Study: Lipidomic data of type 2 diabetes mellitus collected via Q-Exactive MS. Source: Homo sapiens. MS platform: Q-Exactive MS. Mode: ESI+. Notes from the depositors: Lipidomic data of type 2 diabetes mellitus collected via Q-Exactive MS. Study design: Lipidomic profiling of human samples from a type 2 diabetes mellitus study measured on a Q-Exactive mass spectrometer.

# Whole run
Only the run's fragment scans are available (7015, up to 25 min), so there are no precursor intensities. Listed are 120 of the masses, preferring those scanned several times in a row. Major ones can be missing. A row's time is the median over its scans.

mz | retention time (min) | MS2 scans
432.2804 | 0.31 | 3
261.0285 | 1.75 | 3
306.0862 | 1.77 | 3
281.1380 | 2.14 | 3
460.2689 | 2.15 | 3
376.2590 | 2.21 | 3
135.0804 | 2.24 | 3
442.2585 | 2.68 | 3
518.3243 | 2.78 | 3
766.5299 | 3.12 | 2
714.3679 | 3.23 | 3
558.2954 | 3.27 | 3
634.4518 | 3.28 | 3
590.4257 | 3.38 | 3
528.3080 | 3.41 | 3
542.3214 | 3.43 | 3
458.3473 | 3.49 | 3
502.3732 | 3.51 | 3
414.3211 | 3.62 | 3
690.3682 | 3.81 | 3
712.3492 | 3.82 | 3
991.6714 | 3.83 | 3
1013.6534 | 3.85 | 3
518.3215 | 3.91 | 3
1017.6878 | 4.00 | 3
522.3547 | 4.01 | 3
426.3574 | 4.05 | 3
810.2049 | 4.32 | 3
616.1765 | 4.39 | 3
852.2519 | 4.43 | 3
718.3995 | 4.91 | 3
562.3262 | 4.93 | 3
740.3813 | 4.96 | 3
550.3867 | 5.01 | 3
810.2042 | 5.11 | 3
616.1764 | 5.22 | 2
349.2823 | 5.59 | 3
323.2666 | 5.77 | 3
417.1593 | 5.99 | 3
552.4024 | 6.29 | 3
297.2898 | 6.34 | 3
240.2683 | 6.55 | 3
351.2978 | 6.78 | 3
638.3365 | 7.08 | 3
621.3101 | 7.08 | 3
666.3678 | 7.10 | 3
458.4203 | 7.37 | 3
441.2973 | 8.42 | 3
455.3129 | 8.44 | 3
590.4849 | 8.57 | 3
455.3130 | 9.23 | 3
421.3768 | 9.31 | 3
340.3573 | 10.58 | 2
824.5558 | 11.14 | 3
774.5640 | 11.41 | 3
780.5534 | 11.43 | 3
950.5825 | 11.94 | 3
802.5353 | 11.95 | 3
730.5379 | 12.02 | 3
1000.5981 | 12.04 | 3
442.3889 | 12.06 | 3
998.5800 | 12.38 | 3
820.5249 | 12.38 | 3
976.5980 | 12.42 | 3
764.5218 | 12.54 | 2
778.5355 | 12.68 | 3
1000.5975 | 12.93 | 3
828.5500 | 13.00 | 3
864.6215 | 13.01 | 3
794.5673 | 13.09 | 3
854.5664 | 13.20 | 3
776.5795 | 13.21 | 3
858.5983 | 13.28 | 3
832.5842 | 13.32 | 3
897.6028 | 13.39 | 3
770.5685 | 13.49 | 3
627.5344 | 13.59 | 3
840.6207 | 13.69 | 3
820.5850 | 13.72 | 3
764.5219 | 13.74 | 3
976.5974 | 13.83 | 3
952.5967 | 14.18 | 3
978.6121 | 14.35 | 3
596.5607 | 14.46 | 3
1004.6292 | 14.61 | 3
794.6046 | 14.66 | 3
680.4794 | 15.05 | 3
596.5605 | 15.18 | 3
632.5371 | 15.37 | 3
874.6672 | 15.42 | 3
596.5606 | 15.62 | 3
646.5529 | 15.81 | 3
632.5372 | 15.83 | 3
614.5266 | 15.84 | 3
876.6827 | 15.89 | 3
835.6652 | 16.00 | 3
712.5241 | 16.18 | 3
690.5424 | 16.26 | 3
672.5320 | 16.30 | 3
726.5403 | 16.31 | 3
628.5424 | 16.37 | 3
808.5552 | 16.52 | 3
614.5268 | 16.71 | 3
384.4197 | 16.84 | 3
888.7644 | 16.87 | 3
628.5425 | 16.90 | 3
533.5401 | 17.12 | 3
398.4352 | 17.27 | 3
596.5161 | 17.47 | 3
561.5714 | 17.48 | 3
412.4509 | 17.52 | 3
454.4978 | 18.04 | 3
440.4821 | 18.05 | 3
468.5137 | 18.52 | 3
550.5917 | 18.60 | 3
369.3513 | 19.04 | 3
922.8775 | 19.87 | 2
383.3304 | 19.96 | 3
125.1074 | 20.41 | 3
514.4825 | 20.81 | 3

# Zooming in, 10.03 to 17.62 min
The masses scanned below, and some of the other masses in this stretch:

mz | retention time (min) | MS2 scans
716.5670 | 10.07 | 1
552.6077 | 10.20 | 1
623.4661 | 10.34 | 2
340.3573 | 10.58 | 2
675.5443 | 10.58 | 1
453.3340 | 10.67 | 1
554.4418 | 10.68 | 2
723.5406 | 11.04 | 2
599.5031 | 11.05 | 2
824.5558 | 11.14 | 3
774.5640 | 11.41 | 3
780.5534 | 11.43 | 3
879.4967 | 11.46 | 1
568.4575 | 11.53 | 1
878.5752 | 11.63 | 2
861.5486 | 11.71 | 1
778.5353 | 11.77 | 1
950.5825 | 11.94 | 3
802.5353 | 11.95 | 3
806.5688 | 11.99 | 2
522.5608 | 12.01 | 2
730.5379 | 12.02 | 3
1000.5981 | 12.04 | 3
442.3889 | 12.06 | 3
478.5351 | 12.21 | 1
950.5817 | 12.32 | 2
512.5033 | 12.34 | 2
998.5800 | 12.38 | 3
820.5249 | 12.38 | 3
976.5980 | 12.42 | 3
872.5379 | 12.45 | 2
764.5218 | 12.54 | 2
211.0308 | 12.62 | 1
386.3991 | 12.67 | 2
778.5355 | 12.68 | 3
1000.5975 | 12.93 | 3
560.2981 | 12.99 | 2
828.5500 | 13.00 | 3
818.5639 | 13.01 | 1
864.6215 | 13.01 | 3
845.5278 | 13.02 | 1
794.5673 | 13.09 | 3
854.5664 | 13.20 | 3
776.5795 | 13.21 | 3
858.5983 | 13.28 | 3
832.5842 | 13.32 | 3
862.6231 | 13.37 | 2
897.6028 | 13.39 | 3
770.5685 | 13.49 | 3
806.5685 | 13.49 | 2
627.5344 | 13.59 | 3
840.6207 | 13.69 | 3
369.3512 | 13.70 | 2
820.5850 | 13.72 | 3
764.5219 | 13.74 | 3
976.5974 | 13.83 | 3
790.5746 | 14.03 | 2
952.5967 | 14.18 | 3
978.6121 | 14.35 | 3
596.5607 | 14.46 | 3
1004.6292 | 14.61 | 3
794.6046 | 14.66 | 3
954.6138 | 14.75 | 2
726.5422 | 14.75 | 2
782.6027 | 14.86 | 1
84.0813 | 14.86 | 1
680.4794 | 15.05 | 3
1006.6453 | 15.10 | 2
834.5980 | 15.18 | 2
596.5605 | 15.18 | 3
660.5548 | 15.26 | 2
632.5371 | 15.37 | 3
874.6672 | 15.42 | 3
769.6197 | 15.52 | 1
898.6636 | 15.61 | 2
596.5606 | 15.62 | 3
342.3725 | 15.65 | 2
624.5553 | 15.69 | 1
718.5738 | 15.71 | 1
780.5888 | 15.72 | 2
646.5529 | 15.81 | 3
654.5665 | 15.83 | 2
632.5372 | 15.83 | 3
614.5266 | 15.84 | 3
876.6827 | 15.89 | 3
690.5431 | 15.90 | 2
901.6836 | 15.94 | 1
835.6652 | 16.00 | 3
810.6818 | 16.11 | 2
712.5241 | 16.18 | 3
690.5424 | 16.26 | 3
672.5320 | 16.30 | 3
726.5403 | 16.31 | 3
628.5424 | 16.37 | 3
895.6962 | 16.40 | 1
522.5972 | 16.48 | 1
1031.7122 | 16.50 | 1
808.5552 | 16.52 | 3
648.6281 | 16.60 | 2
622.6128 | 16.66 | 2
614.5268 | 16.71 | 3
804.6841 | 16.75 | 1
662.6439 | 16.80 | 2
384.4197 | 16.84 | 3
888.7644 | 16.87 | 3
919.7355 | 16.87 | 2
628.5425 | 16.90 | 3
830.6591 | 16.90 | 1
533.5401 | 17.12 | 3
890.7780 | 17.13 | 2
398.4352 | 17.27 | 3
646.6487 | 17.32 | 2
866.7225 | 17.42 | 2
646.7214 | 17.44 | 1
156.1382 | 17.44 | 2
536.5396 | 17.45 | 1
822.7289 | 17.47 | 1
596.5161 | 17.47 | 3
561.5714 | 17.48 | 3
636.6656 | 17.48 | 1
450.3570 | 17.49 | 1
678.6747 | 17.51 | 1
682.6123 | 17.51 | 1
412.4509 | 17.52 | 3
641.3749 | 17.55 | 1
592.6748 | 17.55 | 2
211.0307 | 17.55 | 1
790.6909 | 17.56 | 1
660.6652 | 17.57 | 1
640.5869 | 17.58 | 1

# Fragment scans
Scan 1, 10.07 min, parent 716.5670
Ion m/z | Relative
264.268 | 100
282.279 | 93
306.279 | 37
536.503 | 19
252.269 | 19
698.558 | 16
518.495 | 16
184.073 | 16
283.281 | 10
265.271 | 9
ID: Ion C40H78NO9+, likely [M+H]+ of C40H77NO9; structure open. Estimated probability 0.97.
Assigned peaks:
- 698.558 C40H76NO8+
- 536.503 C34H66NO3+
- 518.495 C34H64NO2+
- 306.279 C20H36NO+
- 282.279 C18H36NO+
- 264.268 C18H34N+
- 252.269 C17H34N+

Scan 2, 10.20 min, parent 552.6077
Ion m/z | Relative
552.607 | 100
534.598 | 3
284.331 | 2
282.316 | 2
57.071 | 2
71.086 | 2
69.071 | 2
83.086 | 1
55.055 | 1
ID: Ion C37H78NO+, likely [M+H]+ of C37H77NO; structure open. Estimated probability 0.83.
Assigned peaks:
- 552.607 C37H78NO+ (precursor)
- 534.598 C37H76N+
- 284.331 C19H42N+
- 282.316 C19H40N+
- 83.086 C6H11+
- 71.086 C5H11+
- 69.071 C5H9+
- 57.071 C4H9+
- 55.055 C4H7+
Ranked candidates for C37H77NO [M+H]+:
- CCCCCCCCCCCCCCCCCCN(C)CC(O)CCCCCCCCCCCCCCCC (in silico): 0.12
- something else: 0.88

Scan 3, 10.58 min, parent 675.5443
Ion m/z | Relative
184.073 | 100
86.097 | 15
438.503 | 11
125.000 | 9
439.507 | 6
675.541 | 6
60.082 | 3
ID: sphingomyelin; SM 32:1;O2; C37H75N2O6P; [M+H]+.
Assigned peaks:
- 675.541 C37H76N2O6P+ (precursor)
- 184.073 C5H15NO4P+
- 125.000 C2H6O4P+
- 86.097 C5H12N+

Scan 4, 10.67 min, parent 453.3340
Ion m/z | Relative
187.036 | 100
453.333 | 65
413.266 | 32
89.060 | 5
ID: Ion formula C28H46NaO3+; adduct and structure open. Another ion of the same compound would help confirm this. Estimated probability 0.95.
Assigned peaks:
- 453.333 C28H46NaO3+ (precursor)
- 187.036 C9H8NaO3+

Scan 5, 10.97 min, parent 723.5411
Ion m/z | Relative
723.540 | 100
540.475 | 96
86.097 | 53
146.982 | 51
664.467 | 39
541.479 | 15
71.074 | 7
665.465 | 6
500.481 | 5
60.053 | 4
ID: Ion formula C39H77N2NaO6P+; adduct and structure open. Estimated probability 0.99. Likely class: Sphingolipids.
Assigned peaks:
- 723.540 C39H77N2NaO6P+ (precursor)
- 665.465 C35H67N2NaO6P+
- 540.475 C34H63NNaO2+
- 500.481 C32H63NNaO+
- 146.982 C2H5NaO4P+
- 86.097 C5H12N+

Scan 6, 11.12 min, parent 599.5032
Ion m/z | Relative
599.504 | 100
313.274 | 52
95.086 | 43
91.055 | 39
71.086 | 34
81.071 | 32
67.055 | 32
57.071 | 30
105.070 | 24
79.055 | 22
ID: Ion formula probably C39H67O4+. Estimated probability 0.88. Likely class: Glycerolipids.
Assigned peaks:
- 599.504 C39H67O4+ (precursor)
- 313.274 C19H37O3+
- 105.070 C8H9+
- 95.086 C7H11+
- 91.055 C7H7+
- 81.071 C6H9+
- 79.055 C6H7+
- 71.086 C5H11+
- 67.055 C5H7+
- 57.071 C4H9+

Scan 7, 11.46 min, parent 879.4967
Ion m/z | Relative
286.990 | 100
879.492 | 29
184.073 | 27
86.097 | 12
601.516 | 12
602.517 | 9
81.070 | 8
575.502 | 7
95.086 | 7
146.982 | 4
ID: By mass alone: 95.086 C7H11+, 86.097 C5H12N+, 81.070 C6H9+. No confident formula. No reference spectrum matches.

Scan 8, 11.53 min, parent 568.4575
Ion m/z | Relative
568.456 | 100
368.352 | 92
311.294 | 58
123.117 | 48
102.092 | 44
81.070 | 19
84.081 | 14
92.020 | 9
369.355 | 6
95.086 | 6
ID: Ion C33H62NO6+, likely [M+H]+ of C33H61NO6; structure open. Estimated probability 0.96. Likely class: Fatty Acyls.
Assigned peaks:
- 568.456 C33H62NO6+ (precursor)
- 368.352 C23H46NO2+
- 123.117 C9H15+
- 102.092 C5H12NO+
- 95.086 C7H11+
- 84.081 C5H10N+
- 81.070 C6H9+
Ranked candidates for C33H61NO6 [M+H]+:
- CCCCCCCCCCCCCCCCCC(=O)OCCN1C(C)(C)CC(OC(=O)CCC(=O)O)CC1(C)C (in silico): 0.22
- something else: 0.78

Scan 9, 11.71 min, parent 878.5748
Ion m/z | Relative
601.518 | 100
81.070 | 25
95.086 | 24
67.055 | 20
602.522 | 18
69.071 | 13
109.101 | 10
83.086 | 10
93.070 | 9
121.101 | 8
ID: [M+NH4]+ of PI 36:3, C45H81O13P (rule-based lipid annotation).
Assigned peaks:
- 121.101 C9H13+
- 109.101 C8H13+
- 95.086 C7H11+
- 93.070 C7H9+
- 83.086 C6H11+
- 81.070 C6H9+
- 69.071 C5H9+
- 67.055 C5H7+

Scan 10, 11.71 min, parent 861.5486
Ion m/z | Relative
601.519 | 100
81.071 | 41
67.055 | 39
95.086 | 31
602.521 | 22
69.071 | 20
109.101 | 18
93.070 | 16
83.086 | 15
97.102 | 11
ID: Elutes with scan 9, and together they fit one molecule, C45H81O13P, as [M+NH4]+ there and [M+H]+ here. So this ion is probably C45H82O13P+.
Assigned peaks:
- 601.519 C39H69O4+
- 109.101 C8H13+
- 97.102 C7H13+
- 95.086 C7H11+
- 93.070 C7H9+
- 83.086 C6H11+
- 81.071 C6H9+
- 69.071 C5H9+
- 67.055 C5H7+

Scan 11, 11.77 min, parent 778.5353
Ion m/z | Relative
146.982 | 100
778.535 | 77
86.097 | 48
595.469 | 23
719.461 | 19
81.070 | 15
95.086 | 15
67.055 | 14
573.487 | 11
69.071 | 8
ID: Ion formula C42H78NNaO8P+; adduct and structure open. Estimated probability 0.94. Likely class: Glycerophospholipids.
Assigned peaks:
- 778.535 C42H78NNaO8P+ (precursor)
- 573.487 C35H66NaO4+
- 146.982 C2H5NaO4P+
- 95.086 C7H11+
- 86.097 C5H12N+
- 81.070 C6H9+
- 69.071 C5H9+
- 67.055 C5H7+

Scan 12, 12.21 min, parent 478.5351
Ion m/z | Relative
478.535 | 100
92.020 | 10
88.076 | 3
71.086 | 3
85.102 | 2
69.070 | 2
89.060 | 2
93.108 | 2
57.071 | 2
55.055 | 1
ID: Ion formula probably C33H68N+. This scan alone may not settle the call.

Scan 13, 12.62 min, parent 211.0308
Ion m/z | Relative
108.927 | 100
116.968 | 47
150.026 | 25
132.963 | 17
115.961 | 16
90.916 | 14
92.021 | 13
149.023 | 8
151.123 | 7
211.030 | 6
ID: Likely inorganic or metal-containing ion. Estimated probability 0.80.

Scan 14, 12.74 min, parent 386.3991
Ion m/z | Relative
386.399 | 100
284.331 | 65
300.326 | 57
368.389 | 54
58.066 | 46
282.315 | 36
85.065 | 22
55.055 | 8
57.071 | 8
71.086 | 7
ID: Ion formula C24H52NO2+; adduct and structure open. Estimated probability 0.98.
Assigned peaks:
- 386.399 C24H52NO2+ (precursor)
- 368.389 C24H50NO+
- 300.326 C19H42NO+
- 284.331 C19H42N+
- 282.315 C19H40N+
- 85.065 C5H9O+
- 71.086 C5H11+
- 58.066 C3H8N+
- 57.071 C4H9+
- 55.055 C4H7+

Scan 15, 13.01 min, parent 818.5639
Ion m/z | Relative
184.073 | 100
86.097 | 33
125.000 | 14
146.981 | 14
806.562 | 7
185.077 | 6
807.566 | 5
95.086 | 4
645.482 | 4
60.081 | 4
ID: Ion formula C45H82NNaO8P+; adduct and structure open. Estimated probability 0.97. Likely class: Glycerophospholipids.
Assigned peaks:
- 146.981 C2H5NaO4P+
- 95.086 C7H11+
- 86.097 C5H12N+

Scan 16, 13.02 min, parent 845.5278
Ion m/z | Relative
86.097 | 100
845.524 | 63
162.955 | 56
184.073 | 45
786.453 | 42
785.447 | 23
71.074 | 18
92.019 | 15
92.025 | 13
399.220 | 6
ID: By mass alone: 86.097 C5H12N+. No confident formula. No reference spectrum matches.

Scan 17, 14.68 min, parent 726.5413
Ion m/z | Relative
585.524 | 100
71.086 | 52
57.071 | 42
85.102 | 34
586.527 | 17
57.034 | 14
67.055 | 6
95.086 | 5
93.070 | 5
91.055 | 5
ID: Ion formula C41H77NO7P+; adduct and structure open. Estimated probability 0.98. Likely class: Glycerophospholipids.
Assigned peaks:
- 585.524 C39H69O3+
- 95.086 C7H11+
- 93.070 C7H9+
- 91.055 C7H7+
- 85.102 C6H13+
- 71.086 C5H11+
- 67.055 C5H7+
- 57.071 C4H9+
- 57.034 C3H5O+

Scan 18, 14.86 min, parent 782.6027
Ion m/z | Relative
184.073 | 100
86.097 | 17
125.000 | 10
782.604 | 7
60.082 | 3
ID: Ion formula probably C45H85NO7P+. Estimated probability 0.85.
Assigned peaks:
- 782.604 C45H85NO7P+ (precursor)
- 184.073 C5H15NO4P+
- 125.000 C2H6O4P+
- 86.097 C5H12N+

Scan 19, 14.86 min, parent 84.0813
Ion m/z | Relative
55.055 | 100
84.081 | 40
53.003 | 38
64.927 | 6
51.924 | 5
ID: Ion formula C5H10N+; adduct and structure open. Estimated probability 0.91.
Assigned peaks:
- 84.081 C5H10N+ (precursor)
- 55.055 C4H7+

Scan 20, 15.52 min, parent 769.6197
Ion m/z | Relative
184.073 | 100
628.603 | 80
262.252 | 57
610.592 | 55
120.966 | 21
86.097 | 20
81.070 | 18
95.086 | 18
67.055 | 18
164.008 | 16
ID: Ion formula C44H86N2O6P+; adduct and structure open. Estimated probability 0.92. Likely class: Organic phosphoric acids and derivatives.
Assigned peaks:
- 628.603 C42H78NO2+
- 184.073 C5H15NO4P+
- 95.086 C7H11+
- 86.097 C5H12N+
- 81.070 C6H9+
- 67.055 C5H7+

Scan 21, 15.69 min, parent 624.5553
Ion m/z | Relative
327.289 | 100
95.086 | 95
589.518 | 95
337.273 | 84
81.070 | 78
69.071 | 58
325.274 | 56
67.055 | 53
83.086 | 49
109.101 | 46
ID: [M+NH4]+ of DG 35:2, C38H70O5 (rule-based lipid annotation).
Assigned peaks:
- 325.274 C20H37O3+
- 109.101 C8H13+
- 95.086 C7H11+
- 83.086 C6H11+
- 81.070 C6H9+
- 69.071 C5H9+
- 67.055 C5H7+

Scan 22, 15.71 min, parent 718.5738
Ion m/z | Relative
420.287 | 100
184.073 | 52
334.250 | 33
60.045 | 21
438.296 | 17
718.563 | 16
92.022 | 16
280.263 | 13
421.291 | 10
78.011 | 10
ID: Level 3: PC O-32:1 | C40H80NO7P | [M+H]+. Only the total of carbons and double bonds is known.
Assigned peaks:
- 184.073 C5H15NO4P+
- 60.045 C2H6NO+

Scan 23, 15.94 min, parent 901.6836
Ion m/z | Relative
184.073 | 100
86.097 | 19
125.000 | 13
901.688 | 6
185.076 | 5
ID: Ion formula probably C54H95NO7P+. The selected precursor is its M+1 isotope peak. Estimated probability 0.79.

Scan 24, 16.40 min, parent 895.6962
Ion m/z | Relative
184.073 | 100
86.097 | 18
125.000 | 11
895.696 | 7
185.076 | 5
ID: Probably PC 44:4, C52H96NO8P, as [M+H]+. The selected precursor is its M+1 isotope peak. Estimated probability 0.84.

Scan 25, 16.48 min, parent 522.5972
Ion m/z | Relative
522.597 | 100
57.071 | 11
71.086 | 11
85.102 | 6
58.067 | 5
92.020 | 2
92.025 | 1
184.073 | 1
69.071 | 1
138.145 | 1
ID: Ion formula C36H76N+; adduct and structure open. Estimated probability 0.99. Likely class: Organonitrogen compounds.
Assigned peaks:
- 522.597 C36H76N+ (precursor)
- 85.102 C6H13+
- 71.086 C5H11+
- 69.071 C5H9+
- 57.071 C4H9+

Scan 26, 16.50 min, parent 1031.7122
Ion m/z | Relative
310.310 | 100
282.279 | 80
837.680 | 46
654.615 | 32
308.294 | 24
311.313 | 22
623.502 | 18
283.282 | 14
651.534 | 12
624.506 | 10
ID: No confident formula. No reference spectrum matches.

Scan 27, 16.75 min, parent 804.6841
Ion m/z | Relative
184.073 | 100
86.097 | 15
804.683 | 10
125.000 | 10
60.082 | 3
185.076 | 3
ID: Lipid: PC O-38:0 (C46H94NO7P, [M+H]+).
Assigned peaks:
- 804.683 C46H95NO7P+ (precursor)
- 184.073 C5H15NO4P+
- 125.000 C2H6O4P+
- 86.097 C5H12N+

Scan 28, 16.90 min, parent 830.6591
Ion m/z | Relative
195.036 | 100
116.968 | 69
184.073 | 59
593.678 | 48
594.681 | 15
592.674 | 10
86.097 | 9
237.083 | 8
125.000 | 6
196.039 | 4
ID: Lipid: PC 39:1 (C47H92NO8P, [M+H]+). Sum composition; the individual chains are not resolved.
Assigned peaks:
- 184.073 C5H15NO4P+
- 125.000 C2H6O4P+
- 86.097 C5H12N+

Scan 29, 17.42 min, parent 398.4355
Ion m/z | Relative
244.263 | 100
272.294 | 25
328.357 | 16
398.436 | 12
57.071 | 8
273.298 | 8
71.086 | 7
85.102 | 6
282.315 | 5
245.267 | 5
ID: Ion formula C26H56NO+; adduct and structure open.

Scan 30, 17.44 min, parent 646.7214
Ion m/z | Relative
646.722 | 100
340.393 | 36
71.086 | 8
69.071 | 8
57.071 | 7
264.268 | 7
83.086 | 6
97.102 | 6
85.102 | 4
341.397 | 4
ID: By mass alone: 97.102 C7H13+, 85.102 C6H13+, 83.086 C6H11+, 71.086 C5H11+, 69.071 C5H9+. No confident formula. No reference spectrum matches.

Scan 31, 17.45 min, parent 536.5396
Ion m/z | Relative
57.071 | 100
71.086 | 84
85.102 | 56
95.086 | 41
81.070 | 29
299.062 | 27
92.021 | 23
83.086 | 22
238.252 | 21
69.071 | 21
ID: Ion formula probably C35H70NO2+. Estimated probability 0.54.
Assigned peaks:
- 95.086 C7H11+
- 85.102 C6H13+
- 83.086 C6H11+
- 81.070 C6H9+
- 71.086 C5H11+
- 69.071 C5H9+
- 57.071 C4H9+

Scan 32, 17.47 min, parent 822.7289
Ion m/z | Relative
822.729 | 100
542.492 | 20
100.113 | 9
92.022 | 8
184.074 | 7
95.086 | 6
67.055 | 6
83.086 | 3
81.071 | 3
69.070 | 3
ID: By mass alone: 100.113 C6H14N+, 95.086 C7H11+, 83.086 C6H11+, 81.071 C6H9+, 69.070 C5H9+, 67.055 C5H7+. No confident formula. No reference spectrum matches.

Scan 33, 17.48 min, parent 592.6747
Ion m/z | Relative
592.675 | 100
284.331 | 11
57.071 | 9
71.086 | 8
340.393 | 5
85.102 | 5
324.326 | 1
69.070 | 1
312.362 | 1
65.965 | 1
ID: Ion formula C41H86N+; adduct and structure open. Estimated probability 0.97.
Assigned peaks:
- 592.675 C41H86N+ (precursor)
- 312.362 C21H46N+
- 85.102 C6H13+
- 71.086 C5H11+
- 69.070 C5H9+
- 57.071 C4H9+

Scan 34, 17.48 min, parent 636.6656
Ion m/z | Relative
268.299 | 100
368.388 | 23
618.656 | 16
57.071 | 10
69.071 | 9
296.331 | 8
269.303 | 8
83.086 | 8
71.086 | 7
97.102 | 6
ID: Ion formula C42H86NO2+; adduct and structure open.

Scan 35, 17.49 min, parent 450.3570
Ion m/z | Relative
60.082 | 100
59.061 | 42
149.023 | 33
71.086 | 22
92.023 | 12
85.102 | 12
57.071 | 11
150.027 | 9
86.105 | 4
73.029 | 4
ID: By mass alone: 149.023 C8H5O3+, 85.102 C6H13+, 71.086 C5H11+, 57.071 C4H9+. Possible markers: 149.023 (phthalate). No confident formula. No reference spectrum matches.

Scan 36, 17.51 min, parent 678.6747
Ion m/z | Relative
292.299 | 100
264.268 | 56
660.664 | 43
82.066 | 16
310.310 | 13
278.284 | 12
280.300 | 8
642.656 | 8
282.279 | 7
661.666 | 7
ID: Lipid: Cer 44:1;O2 (C44H87NO3, [M+H]+).
Assigned peaks:
- 642.656 C44H84NO+
- 82.066 C5H8N+

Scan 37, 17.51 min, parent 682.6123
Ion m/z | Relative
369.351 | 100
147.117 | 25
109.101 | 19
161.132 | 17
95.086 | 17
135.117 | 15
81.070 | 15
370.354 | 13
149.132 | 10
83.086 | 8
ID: Ion formula C45H80NO3+; adduct and structure open.

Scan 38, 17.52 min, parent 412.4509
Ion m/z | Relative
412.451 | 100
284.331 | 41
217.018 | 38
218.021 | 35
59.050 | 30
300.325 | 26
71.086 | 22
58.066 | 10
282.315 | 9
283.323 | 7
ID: Ion formula C27H58NO+; adduct and structure open. This scan alone may not settle the call.

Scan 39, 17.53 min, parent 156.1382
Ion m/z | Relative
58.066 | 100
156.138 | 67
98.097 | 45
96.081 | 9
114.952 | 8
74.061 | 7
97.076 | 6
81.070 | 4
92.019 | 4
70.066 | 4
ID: [M+H]+ of C9H17NO; best candidate, uncertain: Triacetonamine, CC1(C)CC(=O)CC(C)(C)N1. Estimated probability 0.65.
Assigned peaks:
- 156.138 C9H18NO+ (precursor)
- 98.097 C6H12N+
- 96.081 C6H10N+
- 81.070 C6H9+
- 74.061 C3H8NO+
- 58.066 C3H8N+
Ranked candidates for C9H17NO [M+H]+:
- Triacetonamine, CC1(C)CC(=O)CC(C)(C)N1: 0.65
- something else: 0.35

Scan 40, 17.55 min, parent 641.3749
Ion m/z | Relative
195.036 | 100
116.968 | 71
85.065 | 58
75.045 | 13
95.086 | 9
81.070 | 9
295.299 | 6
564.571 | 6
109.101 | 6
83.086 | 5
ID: By mass alone: 109.101 C8H13+, 95.086 C7H11+, 85.065 C5H9O+, 81.070 C6H9+, 75.045 C3H7O2+. No confident formula. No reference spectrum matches.

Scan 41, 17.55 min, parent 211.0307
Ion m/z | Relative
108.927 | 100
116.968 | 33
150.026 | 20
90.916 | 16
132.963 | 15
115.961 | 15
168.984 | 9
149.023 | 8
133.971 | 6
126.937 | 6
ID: Likely inorganic or metal-containing ion. Estimated probability 0.80.

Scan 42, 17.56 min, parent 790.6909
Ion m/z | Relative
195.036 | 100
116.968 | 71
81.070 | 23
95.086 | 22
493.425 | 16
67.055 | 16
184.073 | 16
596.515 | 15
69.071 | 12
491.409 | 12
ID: Ion formula C49H92NO6+; adduct and structure open. Some main peaks are unassigned, so the spectrum may be mixed.

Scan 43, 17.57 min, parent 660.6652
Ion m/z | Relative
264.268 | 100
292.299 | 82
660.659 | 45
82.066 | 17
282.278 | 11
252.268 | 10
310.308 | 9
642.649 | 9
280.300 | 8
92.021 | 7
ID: Elutes with scan 36, and the two masses fit one molecule, C44H87NO3, as [M+H]+ there and [M+H-H2O]+ here. So this ion is probably C44H86NO2+.

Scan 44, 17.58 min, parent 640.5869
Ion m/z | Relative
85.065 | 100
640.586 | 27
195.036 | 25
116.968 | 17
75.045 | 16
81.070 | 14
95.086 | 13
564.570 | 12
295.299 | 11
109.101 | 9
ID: Ion formula probably C39H78NO5+. Estimated probability 0.59.
Assigned peaks:
- 640.586 C39H78NO5+ (precursor)
- 295.299 C20H39O+
- 109.101 C8H13+
- 95.086 C7H11+
- 85.065 C5H9O+
- 81.070 C6H9+
- 75.045 C3H7O2+

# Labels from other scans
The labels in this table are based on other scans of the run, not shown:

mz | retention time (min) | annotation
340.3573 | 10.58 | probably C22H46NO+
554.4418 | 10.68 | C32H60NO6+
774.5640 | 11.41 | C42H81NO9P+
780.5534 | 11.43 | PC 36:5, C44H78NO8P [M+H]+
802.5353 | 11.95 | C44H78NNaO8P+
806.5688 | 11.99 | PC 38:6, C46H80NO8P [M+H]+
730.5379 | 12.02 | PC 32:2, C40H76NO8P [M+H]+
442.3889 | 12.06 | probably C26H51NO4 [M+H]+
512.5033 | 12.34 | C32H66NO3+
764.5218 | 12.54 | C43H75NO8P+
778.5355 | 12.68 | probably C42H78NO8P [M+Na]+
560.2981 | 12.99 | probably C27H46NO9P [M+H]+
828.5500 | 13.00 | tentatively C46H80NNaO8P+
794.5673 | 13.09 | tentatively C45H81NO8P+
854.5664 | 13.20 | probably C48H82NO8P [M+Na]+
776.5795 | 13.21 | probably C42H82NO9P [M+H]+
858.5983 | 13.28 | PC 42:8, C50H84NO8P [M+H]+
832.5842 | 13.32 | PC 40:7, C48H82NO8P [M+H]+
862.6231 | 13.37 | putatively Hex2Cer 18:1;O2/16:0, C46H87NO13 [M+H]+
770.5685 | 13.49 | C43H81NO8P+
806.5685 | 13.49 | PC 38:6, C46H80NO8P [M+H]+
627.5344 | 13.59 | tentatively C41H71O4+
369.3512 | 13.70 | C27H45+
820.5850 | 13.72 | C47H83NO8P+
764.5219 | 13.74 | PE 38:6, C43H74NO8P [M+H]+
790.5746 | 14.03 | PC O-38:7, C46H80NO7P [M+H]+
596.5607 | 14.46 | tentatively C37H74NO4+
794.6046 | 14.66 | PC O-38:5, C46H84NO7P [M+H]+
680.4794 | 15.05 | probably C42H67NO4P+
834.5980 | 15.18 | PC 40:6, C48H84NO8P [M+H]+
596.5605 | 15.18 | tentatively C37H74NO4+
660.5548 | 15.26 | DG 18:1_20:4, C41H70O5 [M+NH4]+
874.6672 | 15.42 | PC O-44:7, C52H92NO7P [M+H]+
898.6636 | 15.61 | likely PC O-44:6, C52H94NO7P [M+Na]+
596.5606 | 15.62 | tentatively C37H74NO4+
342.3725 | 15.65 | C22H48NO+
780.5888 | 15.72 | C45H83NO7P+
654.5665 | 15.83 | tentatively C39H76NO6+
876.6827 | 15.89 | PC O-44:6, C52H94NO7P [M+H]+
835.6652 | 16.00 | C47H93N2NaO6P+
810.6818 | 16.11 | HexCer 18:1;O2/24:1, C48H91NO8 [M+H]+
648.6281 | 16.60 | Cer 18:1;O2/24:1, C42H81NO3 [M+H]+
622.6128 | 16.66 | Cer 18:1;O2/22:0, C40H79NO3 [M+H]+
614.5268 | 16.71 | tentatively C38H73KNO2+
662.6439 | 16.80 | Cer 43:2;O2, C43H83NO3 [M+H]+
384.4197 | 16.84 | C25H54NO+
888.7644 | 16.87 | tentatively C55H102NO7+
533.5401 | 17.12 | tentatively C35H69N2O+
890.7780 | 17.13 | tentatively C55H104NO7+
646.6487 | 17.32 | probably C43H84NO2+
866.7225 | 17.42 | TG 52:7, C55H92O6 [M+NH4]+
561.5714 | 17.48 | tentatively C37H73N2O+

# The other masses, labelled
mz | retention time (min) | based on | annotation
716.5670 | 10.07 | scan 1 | probably C40H77NO9 [M+H]+
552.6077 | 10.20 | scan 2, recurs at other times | probably C37H77NO [M+H]+ (perhaps background, or a peak's tail)
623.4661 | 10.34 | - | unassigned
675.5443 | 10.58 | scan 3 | SM 32:1;O2, C37H75N2O6P [M+H]+
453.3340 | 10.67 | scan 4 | probably C28H46NaO3+
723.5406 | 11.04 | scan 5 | C39H77N2NaO6P+
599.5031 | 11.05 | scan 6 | tentatively C39H67O4+
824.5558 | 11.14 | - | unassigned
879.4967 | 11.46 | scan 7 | unassigned
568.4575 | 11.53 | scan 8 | probably C33H61NO6 [M+H]+
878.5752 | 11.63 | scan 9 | PI 36:3, C45H81O13P [M+NH4]+
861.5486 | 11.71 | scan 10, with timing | probably [M+H]+ of the molecule that gives 878.5752 (PI 36:3)
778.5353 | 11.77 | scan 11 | C42H78NNaO8P+
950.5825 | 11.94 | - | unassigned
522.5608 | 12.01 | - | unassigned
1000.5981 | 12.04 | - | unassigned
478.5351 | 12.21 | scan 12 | tentatively C33H68N+
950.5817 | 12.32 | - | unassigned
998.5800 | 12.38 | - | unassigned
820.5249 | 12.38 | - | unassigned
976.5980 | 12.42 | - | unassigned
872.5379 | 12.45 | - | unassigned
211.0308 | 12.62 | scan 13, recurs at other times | probably an inorganic or metal-containing ion (perhaps background, or a peak's tail)
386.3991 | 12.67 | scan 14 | C24H52NO2+
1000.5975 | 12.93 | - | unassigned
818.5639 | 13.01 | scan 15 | C45H82NNaO8P+
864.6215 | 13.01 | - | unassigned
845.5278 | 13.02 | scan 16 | unassigned
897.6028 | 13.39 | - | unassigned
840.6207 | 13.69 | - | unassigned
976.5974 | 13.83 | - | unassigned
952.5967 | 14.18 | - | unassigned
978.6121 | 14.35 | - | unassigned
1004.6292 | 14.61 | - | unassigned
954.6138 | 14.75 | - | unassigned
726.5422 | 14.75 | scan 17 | C41H77NO7P+
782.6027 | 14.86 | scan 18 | tentatively C45H85NO7P+
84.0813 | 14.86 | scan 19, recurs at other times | C5H10N+ (perhaps background, or a peak's tail)
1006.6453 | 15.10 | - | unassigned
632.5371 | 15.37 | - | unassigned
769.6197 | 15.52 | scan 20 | C44H86N2O6P+
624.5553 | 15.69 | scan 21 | DG 35:2, C38H70O5 [M+NH4]+
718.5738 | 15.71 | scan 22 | PC O-32:1, C40H80NO7P [M+H]+
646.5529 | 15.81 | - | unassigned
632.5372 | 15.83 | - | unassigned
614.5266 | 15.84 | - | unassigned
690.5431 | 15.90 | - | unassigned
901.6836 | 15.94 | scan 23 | perhaps an isotope peak of C54H95NO7P+
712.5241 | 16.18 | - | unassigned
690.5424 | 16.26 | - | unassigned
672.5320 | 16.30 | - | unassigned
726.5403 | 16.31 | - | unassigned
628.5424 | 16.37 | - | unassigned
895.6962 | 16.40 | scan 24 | perhaps an isotope peak of C52H97NO8P+
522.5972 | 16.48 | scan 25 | C36H76N+
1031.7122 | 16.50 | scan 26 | unassigned
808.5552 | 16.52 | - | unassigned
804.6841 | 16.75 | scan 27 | PC O-38:0, C46H94NO7P [M+H]+
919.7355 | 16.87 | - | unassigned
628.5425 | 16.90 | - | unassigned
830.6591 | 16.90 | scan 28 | PC 39:1, C47H92NO8P [M+H]+
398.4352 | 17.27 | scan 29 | probably C26H56NO+
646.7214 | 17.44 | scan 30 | unassigned
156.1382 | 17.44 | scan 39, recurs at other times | tentatively Triacetonamine, C9H17NO [M+H]+, usually a lab contaminant (perhaps background, or a peak's tail)
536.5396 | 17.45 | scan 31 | tentatively C35H70NO2+
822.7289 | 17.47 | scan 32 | unassigned
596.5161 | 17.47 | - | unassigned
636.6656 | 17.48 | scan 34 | probably C42H86NO2+
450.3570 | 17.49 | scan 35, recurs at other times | unassigned (perhaps background, or a peak's tail)
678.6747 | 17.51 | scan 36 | Cer 44:1;O2, C44H87NO3 [M+H]+
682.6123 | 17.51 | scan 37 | probably C45H80NO3+
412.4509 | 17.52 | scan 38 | probably C27H58NO+
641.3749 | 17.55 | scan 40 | unassigned
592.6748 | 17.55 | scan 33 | C41H86N+
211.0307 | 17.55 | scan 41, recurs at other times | probably an inorganic or metal-containing ion (perhaps background, or a peak's tail)
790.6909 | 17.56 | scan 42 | probably C49H92NO6+ (the spectrum may be mixed)
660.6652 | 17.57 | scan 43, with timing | probably [M+H-H2O]+ of the molecule that gives 678.6747 (Cer 44:1;O2)
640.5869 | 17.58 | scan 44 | tentatively C39H78NO5+

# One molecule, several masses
- At 11.63 min, 2 masses probably come from one molecule, PI 36:3 (C45H81O13P): 878.5752 [M+NH4]+ and 861.5486 [M+H]+.
- At 17.51 min, 2 masses probably come from one molecule, Cer 44:1;O2 (C44H87NO3): 678.6747 [M+H]+ and 660.6652 [M+H-H2O]+.